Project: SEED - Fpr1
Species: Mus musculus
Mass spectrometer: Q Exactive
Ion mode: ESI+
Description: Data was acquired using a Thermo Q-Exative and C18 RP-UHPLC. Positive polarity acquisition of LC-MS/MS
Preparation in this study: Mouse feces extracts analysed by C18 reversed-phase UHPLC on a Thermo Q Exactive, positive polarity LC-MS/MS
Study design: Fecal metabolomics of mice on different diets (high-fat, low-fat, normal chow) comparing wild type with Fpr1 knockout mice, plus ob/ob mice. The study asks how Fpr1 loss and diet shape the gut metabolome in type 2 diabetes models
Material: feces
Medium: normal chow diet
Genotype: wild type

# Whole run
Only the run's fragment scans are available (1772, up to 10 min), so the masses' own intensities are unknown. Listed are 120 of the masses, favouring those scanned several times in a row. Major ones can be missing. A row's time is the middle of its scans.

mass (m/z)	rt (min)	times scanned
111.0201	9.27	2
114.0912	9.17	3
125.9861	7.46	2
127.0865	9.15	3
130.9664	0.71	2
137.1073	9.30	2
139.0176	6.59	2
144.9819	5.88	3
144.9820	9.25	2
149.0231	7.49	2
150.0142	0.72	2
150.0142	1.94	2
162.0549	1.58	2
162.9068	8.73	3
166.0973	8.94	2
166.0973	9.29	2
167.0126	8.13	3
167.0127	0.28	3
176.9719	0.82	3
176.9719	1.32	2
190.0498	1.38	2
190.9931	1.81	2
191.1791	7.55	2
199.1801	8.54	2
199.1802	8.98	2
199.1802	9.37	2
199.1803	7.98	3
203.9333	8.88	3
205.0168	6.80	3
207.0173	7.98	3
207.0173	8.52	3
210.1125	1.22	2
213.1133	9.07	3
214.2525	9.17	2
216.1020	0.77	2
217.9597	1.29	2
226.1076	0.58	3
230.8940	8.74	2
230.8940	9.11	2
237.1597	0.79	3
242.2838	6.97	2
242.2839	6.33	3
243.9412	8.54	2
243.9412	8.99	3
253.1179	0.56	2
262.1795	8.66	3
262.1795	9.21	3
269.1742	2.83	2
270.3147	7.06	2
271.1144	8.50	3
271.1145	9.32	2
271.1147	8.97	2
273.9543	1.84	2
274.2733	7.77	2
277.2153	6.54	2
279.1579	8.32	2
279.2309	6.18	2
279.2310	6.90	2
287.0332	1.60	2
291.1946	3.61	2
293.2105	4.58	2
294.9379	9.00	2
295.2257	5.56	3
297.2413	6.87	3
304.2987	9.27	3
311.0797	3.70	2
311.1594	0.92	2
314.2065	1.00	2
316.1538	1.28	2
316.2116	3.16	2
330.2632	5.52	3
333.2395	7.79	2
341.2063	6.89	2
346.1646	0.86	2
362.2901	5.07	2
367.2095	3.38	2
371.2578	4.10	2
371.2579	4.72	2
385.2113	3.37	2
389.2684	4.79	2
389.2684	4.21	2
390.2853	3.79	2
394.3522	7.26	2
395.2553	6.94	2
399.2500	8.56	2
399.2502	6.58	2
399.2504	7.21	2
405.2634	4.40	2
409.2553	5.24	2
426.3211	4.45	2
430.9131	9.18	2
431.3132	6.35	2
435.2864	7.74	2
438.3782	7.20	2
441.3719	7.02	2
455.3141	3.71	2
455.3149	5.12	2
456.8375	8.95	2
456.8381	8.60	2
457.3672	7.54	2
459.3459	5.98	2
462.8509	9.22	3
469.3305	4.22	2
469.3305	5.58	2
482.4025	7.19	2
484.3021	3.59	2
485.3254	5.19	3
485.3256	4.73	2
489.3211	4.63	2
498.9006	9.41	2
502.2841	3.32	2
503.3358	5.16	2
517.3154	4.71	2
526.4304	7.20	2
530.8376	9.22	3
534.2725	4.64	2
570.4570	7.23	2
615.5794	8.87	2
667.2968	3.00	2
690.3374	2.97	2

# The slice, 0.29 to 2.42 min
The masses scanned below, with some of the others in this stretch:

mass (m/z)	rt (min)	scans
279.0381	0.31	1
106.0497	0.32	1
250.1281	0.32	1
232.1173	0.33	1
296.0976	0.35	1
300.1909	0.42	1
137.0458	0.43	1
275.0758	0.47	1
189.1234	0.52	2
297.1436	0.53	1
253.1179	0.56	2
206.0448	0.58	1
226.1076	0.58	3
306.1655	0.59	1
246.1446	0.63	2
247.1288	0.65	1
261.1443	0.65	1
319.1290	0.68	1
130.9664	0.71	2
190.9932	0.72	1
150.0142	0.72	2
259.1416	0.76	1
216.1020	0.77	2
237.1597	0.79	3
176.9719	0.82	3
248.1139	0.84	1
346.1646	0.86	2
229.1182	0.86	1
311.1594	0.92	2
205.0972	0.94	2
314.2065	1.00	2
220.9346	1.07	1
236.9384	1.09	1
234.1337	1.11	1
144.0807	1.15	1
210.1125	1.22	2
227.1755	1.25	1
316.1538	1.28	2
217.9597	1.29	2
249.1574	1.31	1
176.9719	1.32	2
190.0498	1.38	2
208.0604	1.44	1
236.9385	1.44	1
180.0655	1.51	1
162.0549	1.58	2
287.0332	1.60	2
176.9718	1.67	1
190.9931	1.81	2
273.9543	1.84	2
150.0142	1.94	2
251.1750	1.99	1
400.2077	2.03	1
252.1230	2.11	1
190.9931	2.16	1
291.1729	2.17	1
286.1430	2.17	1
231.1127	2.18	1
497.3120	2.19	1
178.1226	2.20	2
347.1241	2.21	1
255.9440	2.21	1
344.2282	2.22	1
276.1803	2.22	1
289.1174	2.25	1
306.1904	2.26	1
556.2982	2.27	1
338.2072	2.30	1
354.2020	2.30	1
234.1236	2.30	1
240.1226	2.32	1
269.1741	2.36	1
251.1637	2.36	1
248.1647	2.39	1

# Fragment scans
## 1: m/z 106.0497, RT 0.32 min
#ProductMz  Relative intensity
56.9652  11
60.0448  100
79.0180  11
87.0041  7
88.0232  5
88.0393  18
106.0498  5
[M+H]+ of C3H7NO3, probably SERINE, NC(CO)C(=O)O. (p = 0.75). Class: Carboxylic acids and derivatives.
Annotated peaks: 60.0448 = C2H6NO+; 88.0393 = C3H6NO2+; 106.0498 = precursor
Possible structures for C3H7NO3 [M+H]+ (probability): SERINE, NC(CO)C(=O)O (0.75); Isoserine, NCC(O)C(=O)O (0.05); not listed (0.20)

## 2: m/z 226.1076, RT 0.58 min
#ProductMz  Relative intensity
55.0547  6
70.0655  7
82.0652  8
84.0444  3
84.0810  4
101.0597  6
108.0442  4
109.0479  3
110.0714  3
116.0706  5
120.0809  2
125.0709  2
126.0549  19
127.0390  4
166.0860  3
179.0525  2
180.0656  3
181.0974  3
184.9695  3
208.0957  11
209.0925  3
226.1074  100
Ion C11H16NO4+, likely [M+H]+ of C11H15NO4; structure open. (p = 0.72).
Annotated peaks: 55.0547 = C4H7+; 70.0655 = C4H8N+; 82.0652 = C5H8N+; 84.0444 = C4H6NO+; 84.0810 = C5H10N+; 101.0597 = C5H9O2+; 108.0442 = C6H6NO+; 116.0706 = C5H10NO2+; 120.0809 = C8H10N+; 126.0549 = C6H8NO2+; 127.0390 = C6H7O3+; 166.0860 = C9H12NO2+; 180.0656 = C9H10NO3+; 208.0957 = C11H14NO3+; 226.1074 = precursor

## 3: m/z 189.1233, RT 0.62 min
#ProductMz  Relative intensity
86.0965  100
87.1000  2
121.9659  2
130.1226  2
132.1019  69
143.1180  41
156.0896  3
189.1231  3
Ion C8H17N2O3+, likely [M+H]+ of C8H16N2O3; structure open. (p = 0.98). Class: Carboxylic acids and derivatives.
Annotated peaks: 86.0965 = C5H12N+; 132.1019 = C6H14NO2+; 143.1180 = C7H15N2O+; 189.1231 = precursor
Possible structures for C8H16N2O3 [M+H]+ (probability): Gly-Ile, CCC(C)C(NC(=O)CN)C(=O)O (0.16); Gly-Leu, CC(C)CC(NC(=O)CN)C(=O)O (0.12); not listed (0.72)

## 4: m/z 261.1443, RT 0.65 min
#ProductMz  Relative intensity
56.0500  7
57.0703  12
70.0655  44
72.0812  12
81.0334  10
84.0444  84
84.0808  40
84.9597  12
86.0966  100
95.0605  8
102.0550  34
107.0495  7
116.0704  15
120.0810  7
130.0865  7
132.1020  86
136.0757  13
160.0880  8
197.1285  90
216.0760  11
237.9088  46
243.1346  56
Ion C11H21N2O5+, likely [M+H]+ of C11H20N2O5; structure open. (p = 0.95). Class: Carboxylic acids and derivatives.
Annotated peaks: 56.0500 = C3H6N+; 57.0703 = C4H9+; 70.0655 = C4H8N+; 72.0812 = C4H10N+; 81.0334 = C5H5O+; 84.0444 = C4H6NO+; 84.0808 = C5H10N+; 86.0966 = C5H12N+; 95.0605 = C5H7N2+; 102.0550 = C4H8NO2+; 107.0495 = C7H7O+; 116.0704 = C5H10NO2+; 120.0810 = C8H10N+; 130.0865 = C6H12NO2+; 132.1020 = C6H14NO2+; 136.0757 = C8H10NO+; 197.1285 = C10H17N2O2+; 243.1346 = C11H19N2O4+
Possible structures for C11H20N2O5 [M+H]+ (probability): Glu-Leu, CC(C)CC(NC(=O)C(N)CCC(=O)O)C(=O)O (0.18); glutamylisoleucine, CCC(C)C(NC(=O)C(N)CCC(=O)O)C(=O)O (0.10); not listed (0.72)

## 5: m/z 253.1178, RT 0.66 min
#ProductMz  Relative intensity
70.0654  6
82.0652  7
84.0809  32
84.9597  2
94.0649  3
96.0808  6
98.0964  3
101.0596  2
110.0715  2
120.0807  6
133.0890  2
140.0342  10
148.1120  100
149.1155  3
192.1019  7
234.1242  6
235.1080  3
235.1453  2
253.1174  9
Ion formula C12H17N2O4+; adduct and structure open. (p = 0.91).
Annotated peaks: 70.0654 = C4H8N+; 82.0652 = C5H8N+; 84.0809 = C5H10N+; 96.0808 = C6H10N+; 120.0807 = C8H10N+; 140.0342 = C6H6NO3+; 148.1120 = C10H14N+; 192.1019 = C11H14NO2+; 253.1174 = precursor

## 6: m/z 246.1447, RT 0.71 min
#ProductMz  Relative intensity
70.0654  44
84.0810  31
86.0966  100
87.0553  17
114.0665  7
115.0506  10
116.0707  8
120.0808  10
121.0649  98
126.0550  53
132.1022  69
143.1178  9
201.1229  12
Ion C10H20N3O4+, likely [M+H]+ of C10H19N3O4; structure open. (p = 0.94). Class: Carboxylic acids and derivatives.
Annotated peaks: 70.0654 = C4H8N+; 84.0810 = C5H10N+; 86.0966 = C5H12N+; 87.0553 = C3H7N2O+; 114.0665 = C4H8N3O+; 115.0506 = C4H7N2O2+; 116.0707 = C5H10NO2+; 120.0808 = C8H10N+; 121.0649 = C8H9O+; 126.0550 = C6H8NO2+; 132.1022 = C6H14NO2+; 143.1178 = C7H15N2O+; 201.1229 = C9H17N2O3+
Possible structures for C10H19N3O4 [M+H]+ (probability): Gly-Gly-Ile, CCC(C)C(NC(=O)CNC(=O)CN)C(=O)O (0.26); not listed (0.74)

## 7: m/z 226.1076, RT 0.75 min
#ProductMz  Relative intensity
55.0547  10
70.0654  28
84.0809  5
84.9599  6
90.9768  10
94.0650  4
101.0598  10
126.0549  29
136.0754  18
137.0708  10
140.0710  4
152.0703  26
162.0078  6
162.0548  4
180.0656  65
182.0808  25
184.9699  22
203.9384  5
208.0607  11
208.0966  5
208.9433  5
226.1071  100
Ion formula C11H16NO4+; adduct and structure open. (p = 0.99).
Annotated peaks: 55.0547 = C4H7+; 70.0654 = C4H8N+; 84.0809 = C5H10N+; 94.0650 = C6H8N+; 101.0598 = C5H9O2+; 126.0549 = C6H8NO2+; 136.0754 = C8H10NO+; 140.0710 = C7H10NO2+; 152.0703 = C8H10NO2+; 162.0548 = C9H8NO2+; 180.0656 = C9H10NO3+; 182.0808 = C9H12NO3+; 208.0966 = C11H14NO3+; 226.1071 = precursor

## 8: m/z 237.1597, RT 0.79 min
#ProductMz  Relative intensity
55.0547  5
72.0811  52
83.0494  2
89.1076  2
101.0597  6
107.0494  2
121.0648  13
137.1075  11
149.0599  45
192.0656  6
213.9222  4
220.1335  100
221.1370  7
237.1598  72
Ion C13H21N2O2+, likely [M+H]+ of C13H20N2O2; structure open. (p = 0.98).
Annotated peaks: 55.0547 = C4H7+; 72.0811 = C4H10N+; 101.0597 = C5H9O2+; 121.0648 = C8H9O+; 137.1075 = C8H13N2+; 149.0599 = C9H9O2+; 220.1335 = C13H18NO2+; 237.1598 = precursor
Possible structures for C13H20N2O2 [M+H]+ (probability): N-(4-aminobutyl)-3-(4-hydroxyphenyl)propanimidic acid, NCCCCNC(=O)CCc1ccc(O)cc1 (0.25); NCCCCNC(=O)CCc1cccc(O)c1 (in silico) (0.10); N-(4-aminobutyl)-3-(2-hydroxyphenyl)propanamide, NCCCCNC(=O)CCc1ccccc1O (0.08); not listed (0.57)

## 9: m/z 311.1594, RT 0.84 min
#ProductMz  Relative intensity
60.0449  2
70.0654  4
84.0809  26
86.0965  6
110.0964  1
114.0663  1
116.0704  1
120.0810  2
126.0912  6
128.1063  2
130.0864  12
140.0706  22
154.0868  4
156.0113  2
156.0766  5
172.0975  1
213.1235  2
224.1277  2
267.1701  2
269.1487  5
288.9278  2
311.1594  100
Ion C15H23N2O5+, likely [M+H]+ of C15H22N2O5; structure open. (p = 0.95). Class: Carboxylic acids and derivatives.
Annotated peaks: 60.0449 = C2H6NO+; 70.0654 = C4H8N+; 84.0809 = C5H10N+; 86.0965 = C5H12N+; 110.0964 = C7H12N+; 116.0704 = C5H10NO2+; 120.0810 = C8H10N+; 126.0912 = C7H12NO+; 128.1063 = C7H14NO+; 130.0864 = C6H12NO2+; 140.0706 = C7H10NO2+; 154.0868 = C8H12NO2+; 172.0975 = C8H14NO3+; 213.1235 = C10H17N2O3+; 224.1277 = C12H18NO3+; 267.1701 = C14H23N2O3+; 269.1487 = C13H21N2O4+; 311.1594 = precursor
Possible structures for C15H22N2O5 [M+H]+ (probability): COc1cn(CCCCC(NC(C)=O)C(=O)O)c(C)cc1=O (in silico) (0.07); CCc1c(O)c(=O)ccn1CCCCC(NC(C)=O)C(=O)O (in silico) (0.03); not listed (0.90)

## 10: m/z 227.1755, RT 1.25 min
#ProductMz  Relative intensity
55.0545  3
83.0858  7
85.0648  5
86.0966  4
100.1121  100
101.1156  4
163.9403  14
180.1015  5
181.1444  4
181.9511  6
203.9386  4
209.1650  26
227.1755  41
[M+H]+ of C12H22N2O2; best candidate, uncertain: 1,8-diazacyclotetradecane-2,7-dione, O=C1CCCCC(=O)NCCCCCCN1. (p = 0.61).
Annotated peaks: 83.0858 = C6H11+; 85.0648 = C5H9O+; 100.1121 = C6H14N+; 209.1650 = C12H21N2O+; 227.1755 = precursor
Possible structures for C12H22N2O2 [M+H]+ (probability): 1,8-diazacyclotetradecane-2,7-dione, O=C1CCCCC(=O)NCCCCCCN1 (0.61); not listed (0.39)

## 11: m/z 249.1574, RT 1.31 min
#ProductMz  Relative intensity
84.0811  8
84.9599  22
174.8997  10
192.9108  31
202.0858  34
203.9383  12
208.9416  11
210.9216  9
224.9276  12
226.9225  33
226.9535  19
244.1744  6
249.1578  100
Appears at about the same time as scan 10, and together they fit one molecule, C12H22N2O2, as [M+H]+ there and [M+Na]+ here. That would make the ion C12H22N2NaO2+.

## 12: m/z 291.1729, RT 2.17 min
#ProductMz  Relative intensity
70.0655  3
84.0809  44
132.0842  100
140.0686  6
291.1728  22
Ion C13H27N2O3S+, likely [M+H]+ of C13H26N2O3S; structure open. (p = 1.00). Class: Carboxylic acids and derivatives.
Annotated peaks: 84.0809 = C5H10N+; 132.0842 = C6H14NS+; 291.1728 = precursor

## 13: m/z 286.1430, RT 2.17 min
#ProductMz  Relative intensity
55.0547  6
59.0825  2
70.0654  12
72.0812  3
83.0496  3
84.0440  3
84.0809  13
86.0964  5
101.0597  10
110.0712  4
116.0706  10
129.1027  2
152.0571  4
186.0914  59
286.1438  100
Ion formula C17H20NO3+; adduct and structure open. (p = 1.00).
Annotated peaks: 55.0547 = C4H7+; 70.0654 = C4H8N+; 72.0812 = C4H10N+; 83.0496 = C5H7O+; 84.0440 = C4H6NO+; 84.0809 = C5H10N+; 86.0964 = C5H12N+; 101.0597 = C5H9O2+; 116.0706 = C5H10NO2+; 186.0914 = C12H12NO+; 286.1438 = precursor

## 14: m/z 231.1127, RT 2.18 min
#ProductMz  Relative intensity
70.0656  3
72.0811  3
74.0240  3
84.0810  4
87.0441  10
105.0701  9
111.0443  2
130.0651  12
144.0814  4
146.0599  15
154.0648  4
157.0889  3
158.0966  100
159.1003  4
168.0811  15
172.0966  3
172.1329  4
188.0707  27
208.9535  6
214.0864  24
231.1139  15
C13H14N2O2, seen as [M+H]+. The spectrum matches Tetrahydroharman-3-carboxylic acid, c12[nH]c3ccccc3c1CC(C(=O)O)NC2C (MSI level 2). (Harmala alkaloids).
Annotated peaks: 74.0240 = C2H4NO2+; 130.0651 = C9H8N+ indolylmethyl (quinolinium); 144.0814 = C10H10N+; 146.0599 = C9H8NO+; 154.0648 = C11H8N+; 158.0966 = C11H12N+; 168.0811 = C12H10N+; 188.0707 = C11H10NO2+; 214.0864 = C13H12NO2+; 231.1139 = precursor

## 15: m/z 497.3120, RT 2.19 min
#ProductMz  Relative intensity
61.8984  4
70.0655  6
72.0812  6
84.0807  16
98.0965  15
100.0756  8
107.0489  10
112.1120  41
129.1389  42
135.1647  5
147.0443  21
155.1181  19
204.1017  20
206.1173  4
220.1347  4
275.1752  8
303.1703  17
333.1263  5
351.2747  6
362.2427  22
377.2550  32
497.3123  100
Ion C28H41N4O4+, likely [M+H]+ of C28H40N4O4; structure open. (p = 0.92).
Annotated peaks: 70.0655 = C4H8N+; 72.0812 = C4H10N+; 84.0807 = C5H10N+; 98.0965 = C6H12N+; 100.0756 = C5H10NO+; 107.0489 = C7H7O+; 112.1120 = C7H14N+; 129.1389 = C7H17N2+; 147.0443 = C9H7O2+; 155.1181 = C8H15N2O+; 204.1017 = C12H14NO2+; 206.1173 = C12H16NO2+; 275.1752 = C16H23N2O2+; 303.1703 = C17H23N2O3+; 351.2747 = C19H35N4O2+; 362.2427 = C20H32N3O3+; 377.2550 = C20H33N4O3+; 497.3123 = precursor
Possible structures for C28H40N4O4 [M+H]+ (probability): O=C1CC(c2ccc(O)cc2)NCCCNCCCCN(C(=O)CCc2ccc(O)cc2)CCCN1 (in silico) (0.20); not listed (0.80)

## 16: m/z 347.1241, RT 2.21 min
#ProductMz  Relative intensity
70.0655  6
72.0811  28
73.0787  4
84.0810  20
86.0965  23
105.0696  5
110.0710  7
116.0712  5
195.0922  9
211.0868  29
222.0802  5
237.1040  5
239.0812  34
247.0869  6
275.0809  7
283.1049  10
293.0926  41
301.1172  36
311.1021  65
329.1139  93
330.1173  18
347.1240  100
Best ion formula, uncertain: C17H19N2O6+. (p = 0.69).
Annotated peaks: 70.0655 = C4H8N+; 72.0811 = C4H10N+; 84.0810 = C5H10N+; 86.0965 = C5H12N+; 105.0696 = C8H9+; 116.0712 = C5H10NO2+; 195.0922 = C13H11N2+; 211.0868 = C13H11N2O+; 239.0812 = C14H11N2O2+; 247.0869 = C16H11N2O+; 275.0809 = C17H11N2O2+; 283.1049 = C13H17NO6+•; 293.0926 = C17H13N2O3+; 301.1172 = C16H17N2O4+; 311.1021 = C17H15N2O4+; 329.1139 = C17H17N2O5+; 347.1240 = precursor
Possible structures for C17H18N2O6 [M+H]+ (probability): O=C(O)c1cc2c([nH]c3ccccc32)c(C(O)CC(O)C(O)CO)n1 (in silico) (0.11); not listed (0.89)

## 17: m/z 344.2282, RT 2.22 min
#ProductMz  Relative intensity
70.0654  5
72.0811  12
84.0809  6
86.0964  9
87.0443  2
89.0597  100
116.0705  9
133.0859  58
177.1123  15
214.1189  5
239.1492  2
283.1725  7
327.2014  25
Best structure, with high confidence: heptaethylene glycol, OCCOCCOCCOCCOCCOCCOCCO (C14H30O8, [M+NH4]+). (p = 0.94). Class: Organooxygen compounds.
Annotated peaks: 89.0597 = C4H9O2+ (piece *CCOCCO); 133.0859 = C6H13O3+ (piece *CCOCCOCCO); 177.1123 = C8H17O4+ (piece *CCOCCOCCOCCO); 327.2014 = C14H31O8+
Possible structures for C14H30O8 [M+NH4]+ (probability): heptaethylene glycol, OCCOCCOCCOCCOCCOCCOCCO (0.94); not listed (0.06)

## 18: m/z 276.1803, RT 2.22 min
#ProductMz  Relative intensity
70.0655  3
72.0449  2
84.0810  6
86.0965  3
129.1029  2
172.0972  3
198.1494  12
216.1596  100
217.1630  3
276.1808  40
Ion C13H26NO5+, likely [M+H]+ of C13H25NO5; structure open. (p = 0.95).
Annotated peaks: 84.0810 = C5H10N+; 198.1494 = C11H20NO2+; 216.1596 = C11H22NO3+; 276.1808 = precursor

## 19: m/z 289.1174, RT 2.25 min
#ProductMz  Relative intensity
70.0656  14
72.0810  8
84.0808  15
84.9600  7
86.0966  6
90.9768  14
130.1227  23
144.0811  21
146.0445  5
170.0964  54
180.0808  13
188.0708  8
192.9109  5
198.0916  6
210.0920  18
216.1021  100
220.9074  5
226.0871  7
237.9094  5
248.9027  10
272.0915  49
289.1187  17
Ion formula C15H17N2O4+; adduct and structure open. (p = 1.00). Class: Harmala alkaloids.
Annotated peaks: 70.0656 = C4H8N+; 72.0810 = C4H10N+; 84.0808 = C5H10N+; 86.0966 = C5H12N+; 144.0811 = C10H10N+; 146.0445 = C5H8NO4+; 170.0964 = C12H12N+; 180.0808 = C13H10N+; 188.0708 = C11H10NO2+; 198.0916 = C13H12NO+; 210.0920 = C14H12NO+; 216.1021 = C13H14NO2+; 226.0871 = C14H12NO2+; 272.0915 = C15H14NO4+; 289.1187 = precursor

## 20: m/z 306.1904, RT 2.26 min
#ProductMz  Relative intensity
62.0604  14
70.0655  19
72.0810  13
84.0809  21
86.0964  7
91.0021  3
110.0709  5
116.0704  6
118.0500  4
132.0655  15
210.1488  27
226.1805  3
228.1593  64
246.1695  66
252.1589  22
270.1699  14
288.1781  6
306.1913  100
Ion C14H28NO6+, likely [M+H]+ of C14H27NO6; structure open. (p = 0.97).
Annotated peaks: 62.0604 = C2H8NO+; 70.0655 = C4H8N+; 72.0810 = C4H10N+; 84.0809 = C5H10N+; 86.0964 = C5H12N+; 91.0021 = C2H3O4+; 116.0704 = C5H10NO2+; 118.0500 = C4H8NO3+; 132.0655 = C5H10NO3+; 210.1488 = C12H20NO2+; 226.1805 = C13H24NO2+; 228.1593 = C12H22NO3+; 246.1695 = C12H24NO4+; 252.1589 = C14H22NO3+; 270.1699 = C14H24NO4+; 306.1913 = precursor

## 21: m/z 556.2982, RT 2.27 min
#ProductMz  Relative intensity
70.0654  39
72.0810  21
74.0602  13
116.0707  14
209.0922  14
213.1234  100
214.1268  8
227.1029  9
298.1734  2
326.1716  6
Ion C25H42N5O9+, likely [M+H]+ of C25H41N5O9; structure open. (p = 0.99). Class: Polypeptides.
Annotated peaks: 70.0654 = C4H8N+; 72.0810 = C4H10N+; 74.0602 = C3H8NO+; 116.0707 = C5H10NO2+; 209.0922 = C10H13N2O3+; 213.1234 = C10H17N2O3+; 227.1029 = C10H15N2O4+; 326.1716 = C15H24N3O5+
Possible structures for C25H41N5O9 [M+H]+ (probability): CC(=O)NC(C(=O)NC(C(=O)NC(C(=O)N1CCCC1C(=O)N1CCCC1C(=O)O)C(C)C)C(C)O)C(C)O (in silico) (0.20); not listed (0.80)

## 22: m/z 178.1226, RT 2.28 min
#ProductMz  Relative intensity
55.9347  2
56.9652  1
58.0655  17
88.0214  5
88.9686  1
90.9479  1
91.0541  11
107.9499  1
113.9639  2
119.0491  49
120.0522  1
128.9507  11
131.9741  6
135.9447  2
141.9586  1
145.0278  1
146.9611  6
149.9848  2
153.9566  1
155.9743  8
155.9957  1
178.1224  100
Ion formula C11H16NO+; adduct and structure open. (p = 1.00).
Annotated peaks: 58.0655 = C3H8N+; 91.0541 = C7H7+; 119.0491 = C8H7O+; 178.1224 = precursor
Possible structures for C11H16NO [M]+ (probability): (2-formylphenyl)methyl-trimethylazanium, C[N+](C)(C)Cc1ccccc1C=O (0.28); trimethyl(phenacyl)azanium, C[N+](C)(C)CC(=O)c1ccccc1 (0.17); (3-formylphenyl)methyl-trimethylazanium, C[N+](C)(C)Cc1cccc(C=O)c1 (0.11); (4-formylphenyl)methyl-trimethylazanium, C[N+](C)(C)Cc1ccc(C=O)cc1 (0.07); not listed (0.37)

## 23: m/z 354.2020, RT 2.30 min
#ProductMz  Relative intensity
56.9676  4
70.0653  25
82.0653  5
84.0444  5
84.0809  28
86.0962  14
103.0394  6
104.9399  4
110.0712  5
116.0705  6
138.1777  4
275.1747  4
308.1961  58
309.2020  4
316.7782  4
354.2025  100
Formula C17H27N3O5 ([M+H]+), rings plus double bonds: 6. No structure assigned.
Annotated peaks: 70.0653 = C4H8N+; 82.0653 = C5H8N+; 84.0444 = C4H6NO+; 84.0809 = C5H10N+; 86.0962 = C5H12N+; 103.0394 = C4H7O3+; 110.0712 = C5H8N3+; 116.0705 = C5H10NO2+; 275.1747 = C16H23N2O2+; 308.1961 = C16H26N3O3+; 354.2025 = precursor

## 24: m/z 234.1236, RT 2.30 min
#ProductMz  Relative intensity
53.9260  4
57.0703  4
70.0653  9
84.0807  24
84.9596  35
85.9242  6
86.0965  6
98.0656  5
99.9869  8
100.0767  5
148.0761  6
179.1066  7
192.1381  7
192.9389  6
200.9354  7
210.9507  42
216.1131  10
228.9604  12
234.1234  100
Best ion formula, uncertain: C12H16N3O2+. This scan alone may not settle the call.

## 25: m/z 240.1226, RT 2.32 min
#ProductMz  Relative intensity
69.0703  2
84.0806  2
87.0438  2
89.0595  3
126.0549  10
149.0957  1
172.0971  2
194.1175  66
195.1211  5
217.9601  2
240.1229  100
Ion C12H18NO4+, likely [M+H]+ of C12H17NO4; structure open. (p = 0.98). Class: Carboxylic acids and derivatives.
Annotated peaks: 89.0595 = C4H9O2+; 126.0549 = C6H8NO2+; 194.1175 = C11H16NO2+; 240.1229 = precursor

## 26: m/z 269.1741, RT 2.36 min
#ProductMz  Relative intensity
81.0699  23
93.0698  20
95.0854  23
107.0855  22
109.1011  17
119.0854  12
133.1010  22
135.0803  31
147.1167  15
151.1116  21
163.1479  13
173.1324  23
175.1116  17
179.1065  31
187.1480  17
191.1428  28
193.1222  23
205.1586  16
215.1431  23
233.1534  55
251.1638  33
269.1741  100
Ion C15H25O4+, likely [M+H]+ of C15H24O4; structure open. (p = 0.89).
Annotated peaks: 81.0699 = C6H9+; 93.0698 = C7H9+; 95.0854 = C7H11+; 107.0855 = C8H11+; 109.1011 = C8H13+; 119.0854 = C9H11+; 133.1010 = C10H13+; 135.0803 = C9H11O+; 147.1167 = C11H15+; 151.1116 = C10H15O+; 163.1479 = C12H19+; 173.1324 = C13H17+; 175.1116 = C12H15O+; 179.1065 = C11H15O2+; 187.1480 = C14H19+; 191.1428 = C13H19O+; 193.1222 = C12H17O2+; 205.1586 = C14H21O+; 215.1431 = C15H19O+; 233.1534 = C15H21O2+; 251.1638 = C15H23O3+; 269.1741 = precursor
Possible structures for C15H24O4 [M+H]+ (probability): Deoxydihydro-artemisinin, CC1CCC2C(C)C(O)OC3OC4(C)CCC1C32O4 (0.10); CC1CCC2C(C)COC3OC4(C)CCC1C32OO4 (0.03); not listed (0.87)

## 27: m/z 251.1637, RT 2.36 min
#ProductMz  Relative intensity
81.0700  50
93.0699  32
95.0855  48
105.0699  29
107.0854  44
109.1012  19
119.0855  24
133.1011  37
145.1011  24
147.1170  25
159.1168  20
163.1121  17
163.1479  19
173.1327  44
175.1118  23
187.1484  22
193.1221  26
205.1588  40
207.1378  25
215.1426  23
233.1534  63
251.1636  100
Comes out with scan 26, and the two masses fit one molecule, C15H24O4, as [M+H]+ there and [M+H-H2O]+ here. So this ion is probably C15H23O3+.
Annotated peaks: 81.0700 = C6H9+; 93.0699 = C7H9+; 95.0855 = C7H11+; 105.0699 = C8H9+; 107.0854 = C8H11+; 109.1012 = C8H13+; 119.0855 = C9H11+; 133.1011 = C10H13+; 145.1011 = C11H13+; 147.1170 = C11H15+; 159.1168 = C12H15+; 163.1121 = C11H15O+; 163.1479 = C12H19+; 173.1327 = C13H17+; 175.1118 = C12H15O+; 187.1484 = C14H19+; 193.1221 = C12H17O2+; 205.1588 = C14H21O+; 207.1378 = C13H19O2+; 215.1426 = C15H19O+; 233.1534 = C15H21O2+; 251.1636 = precursor

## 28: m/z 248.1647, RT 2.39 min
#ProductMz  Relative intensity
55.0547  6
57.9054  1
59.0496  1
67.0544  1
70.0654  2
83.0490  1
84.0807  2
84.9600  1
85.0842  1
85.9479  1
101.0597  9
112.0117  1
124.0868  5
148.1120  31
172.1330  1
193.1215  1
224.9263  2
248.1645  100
Ion formula C15H22NO2+; adduct and structure open. (p = 1.00).
Annotated peaks: 55.0547 = C4H7+; 70.0654 = C4H8N+; 84.0807 = C5H10N+; 101.0597 = C5H9O2+; 148.1120 = C10H14N+; 172.1330 = C9H18NO2+; 248.1645 = precursor

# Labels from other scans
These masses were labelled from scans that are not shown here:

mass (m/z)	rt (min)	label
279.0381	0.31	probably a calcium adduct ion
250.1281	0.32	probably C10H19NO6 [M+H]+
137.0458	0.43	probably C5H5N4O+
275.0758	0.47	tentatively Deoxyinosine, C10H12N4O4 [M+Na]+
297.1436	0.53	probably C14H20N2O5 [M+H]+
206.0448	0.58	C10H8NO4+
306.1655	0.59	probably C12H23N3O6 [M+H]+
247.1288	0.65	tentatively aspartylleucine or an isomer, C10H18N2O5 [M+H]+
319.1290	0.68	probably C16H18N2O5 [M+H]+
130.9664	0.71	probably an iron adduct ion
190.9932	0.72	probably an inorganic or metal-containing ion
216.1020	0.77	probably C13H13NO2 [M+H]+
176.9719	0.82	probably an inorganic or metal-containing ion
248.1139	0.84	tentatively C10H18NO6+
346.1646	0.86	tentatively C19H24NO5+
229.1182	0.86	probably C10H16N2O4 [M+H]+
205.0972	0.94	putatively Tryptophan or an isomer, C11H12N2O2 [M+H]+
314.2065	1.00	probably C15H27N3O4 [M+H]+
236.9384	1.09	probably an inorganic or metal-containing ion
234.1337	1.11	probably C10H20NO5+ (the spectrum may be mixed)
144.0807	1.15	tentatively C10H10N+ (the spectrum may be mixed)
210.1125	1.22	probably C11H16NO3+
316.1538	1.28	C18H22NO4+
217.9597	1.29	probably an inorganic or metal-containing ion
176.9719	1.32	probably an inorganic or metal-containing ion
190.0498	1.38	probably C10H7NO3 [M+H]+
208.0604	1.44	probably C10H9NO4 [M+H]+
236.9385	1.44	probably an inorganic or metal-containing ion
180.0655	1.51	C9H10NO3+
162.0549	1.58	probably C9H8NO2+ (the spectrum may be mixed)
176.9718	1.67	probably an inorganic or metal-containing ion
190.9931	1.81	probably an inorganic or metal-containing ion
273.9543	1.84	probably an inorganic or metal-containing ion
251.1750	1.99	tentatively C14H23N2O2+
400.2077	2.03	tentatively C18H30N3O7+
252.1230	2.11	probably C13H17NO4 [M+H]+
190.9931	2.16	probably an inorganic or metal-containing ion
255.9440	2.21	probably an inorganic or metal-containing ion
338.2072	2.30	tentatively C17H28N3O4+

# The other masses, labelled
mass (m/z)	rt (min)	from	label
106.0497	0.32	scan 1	likely SERINE, C3H7NO3 [M+H]+
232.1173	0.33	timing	probably [M+H-H2O]+ of the molecule that gives 250.1281 (C10H19NO6)
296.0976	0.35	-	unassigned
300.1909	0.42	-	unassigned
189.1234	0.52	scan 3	probably C8H16N2O3 [M+H]+
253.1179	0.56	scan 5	C12H17N2O4+
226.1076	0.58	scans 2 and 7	probably C11H15NO4 [M+H]+
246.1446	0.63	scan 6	probably C10H19N3O4 [M+H]+
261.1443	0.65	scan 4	probably C11H20N2O5 [M+H]+
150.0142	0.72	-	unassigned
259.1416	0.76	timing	probably [M+Na]+ of the molecule that gives 237.1597 (C13H20N2O2)
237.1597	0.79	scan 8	probably C13H20N2O2 [M+H]+
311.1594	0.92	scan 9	probably C15H22N2O5 [M+H]+
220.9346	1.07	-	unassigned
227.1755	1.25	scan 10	tentatively 1,8-diazacyclotetradecane-2,7-dione, C12H22N2O2 [M+H]+, usually a lab contaminant
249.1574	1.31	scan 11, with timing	probably [M+Na]+ of the molecule that gives 227.1755 (tentatively 1,8-diazacyclotetradecane-2,7-dione), usually a lab contaminant
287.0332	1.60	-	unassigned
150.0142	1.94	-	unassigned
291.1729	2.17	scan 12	probably C13H26N2O3S [M+H]+
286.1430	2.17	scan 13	C17H20NO3+
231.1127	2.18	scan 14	putatively Tetrahydroharman-3-carboxylic acid, C13H14N2O2 [M+H]+
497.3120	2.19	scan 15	probably C28H40N4O4 [M+H]+
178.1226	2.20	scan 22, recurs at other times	C11H16NO+ (perhaps background, or a peak's tail)
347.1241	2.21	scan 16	tentatively C17H19N2O6+
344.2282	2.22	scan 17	heptaethylene glycol, C14H30O8 [M+NH4]+, usually a lab contaminant
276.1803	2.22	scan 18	probably C13H25NO5 [M+H]+
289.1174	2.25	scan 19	C15H17N2O4+
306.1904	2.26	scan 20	probably C14H27NO6 [M+H]+
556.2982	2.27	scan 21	probably C25H41N5O9 [M+H]+
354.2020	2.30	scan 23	probably C17H27N3O5 [M+H]+
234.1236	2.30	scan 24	tentatively C12H16N3O2+
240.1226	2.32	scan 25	probably C12H17NO4 [M+H]+
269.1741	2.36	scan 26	probably C15H24O4 [M+H]+
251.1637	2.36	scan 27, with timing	probably [M+H-H2O]+ of the molecule that gives 269.1741 (C15H24O4)
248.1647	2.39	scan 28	C15H22NO2+

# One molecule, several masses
- At 0.32 min, 2 masses probably come from one molecule, C10H19NO6: 250.1281 [M+H]+ and 232.1173 [M+H-H2O]+.
- At 0.79 min, 2 masses probably come from one molecule, C13H20N2O2: 237.1597 [M+H]+ and 259.1416 [M+Na]+.
- At 1.25 min, 2 masses probably come from one molecule, tentatively 1,8-diazacyclotetradecane-2,7-dione (C12H22N2O2), usually a lab contaminant: 227.1755 [M+H]+ and 249.1574 [M+Na]+.
- At 2.36 min, 2 masses probably come from one molecule, C15H24O4: 269.1741 [M+H]+ and 251.1637 [M+H-H2O]+.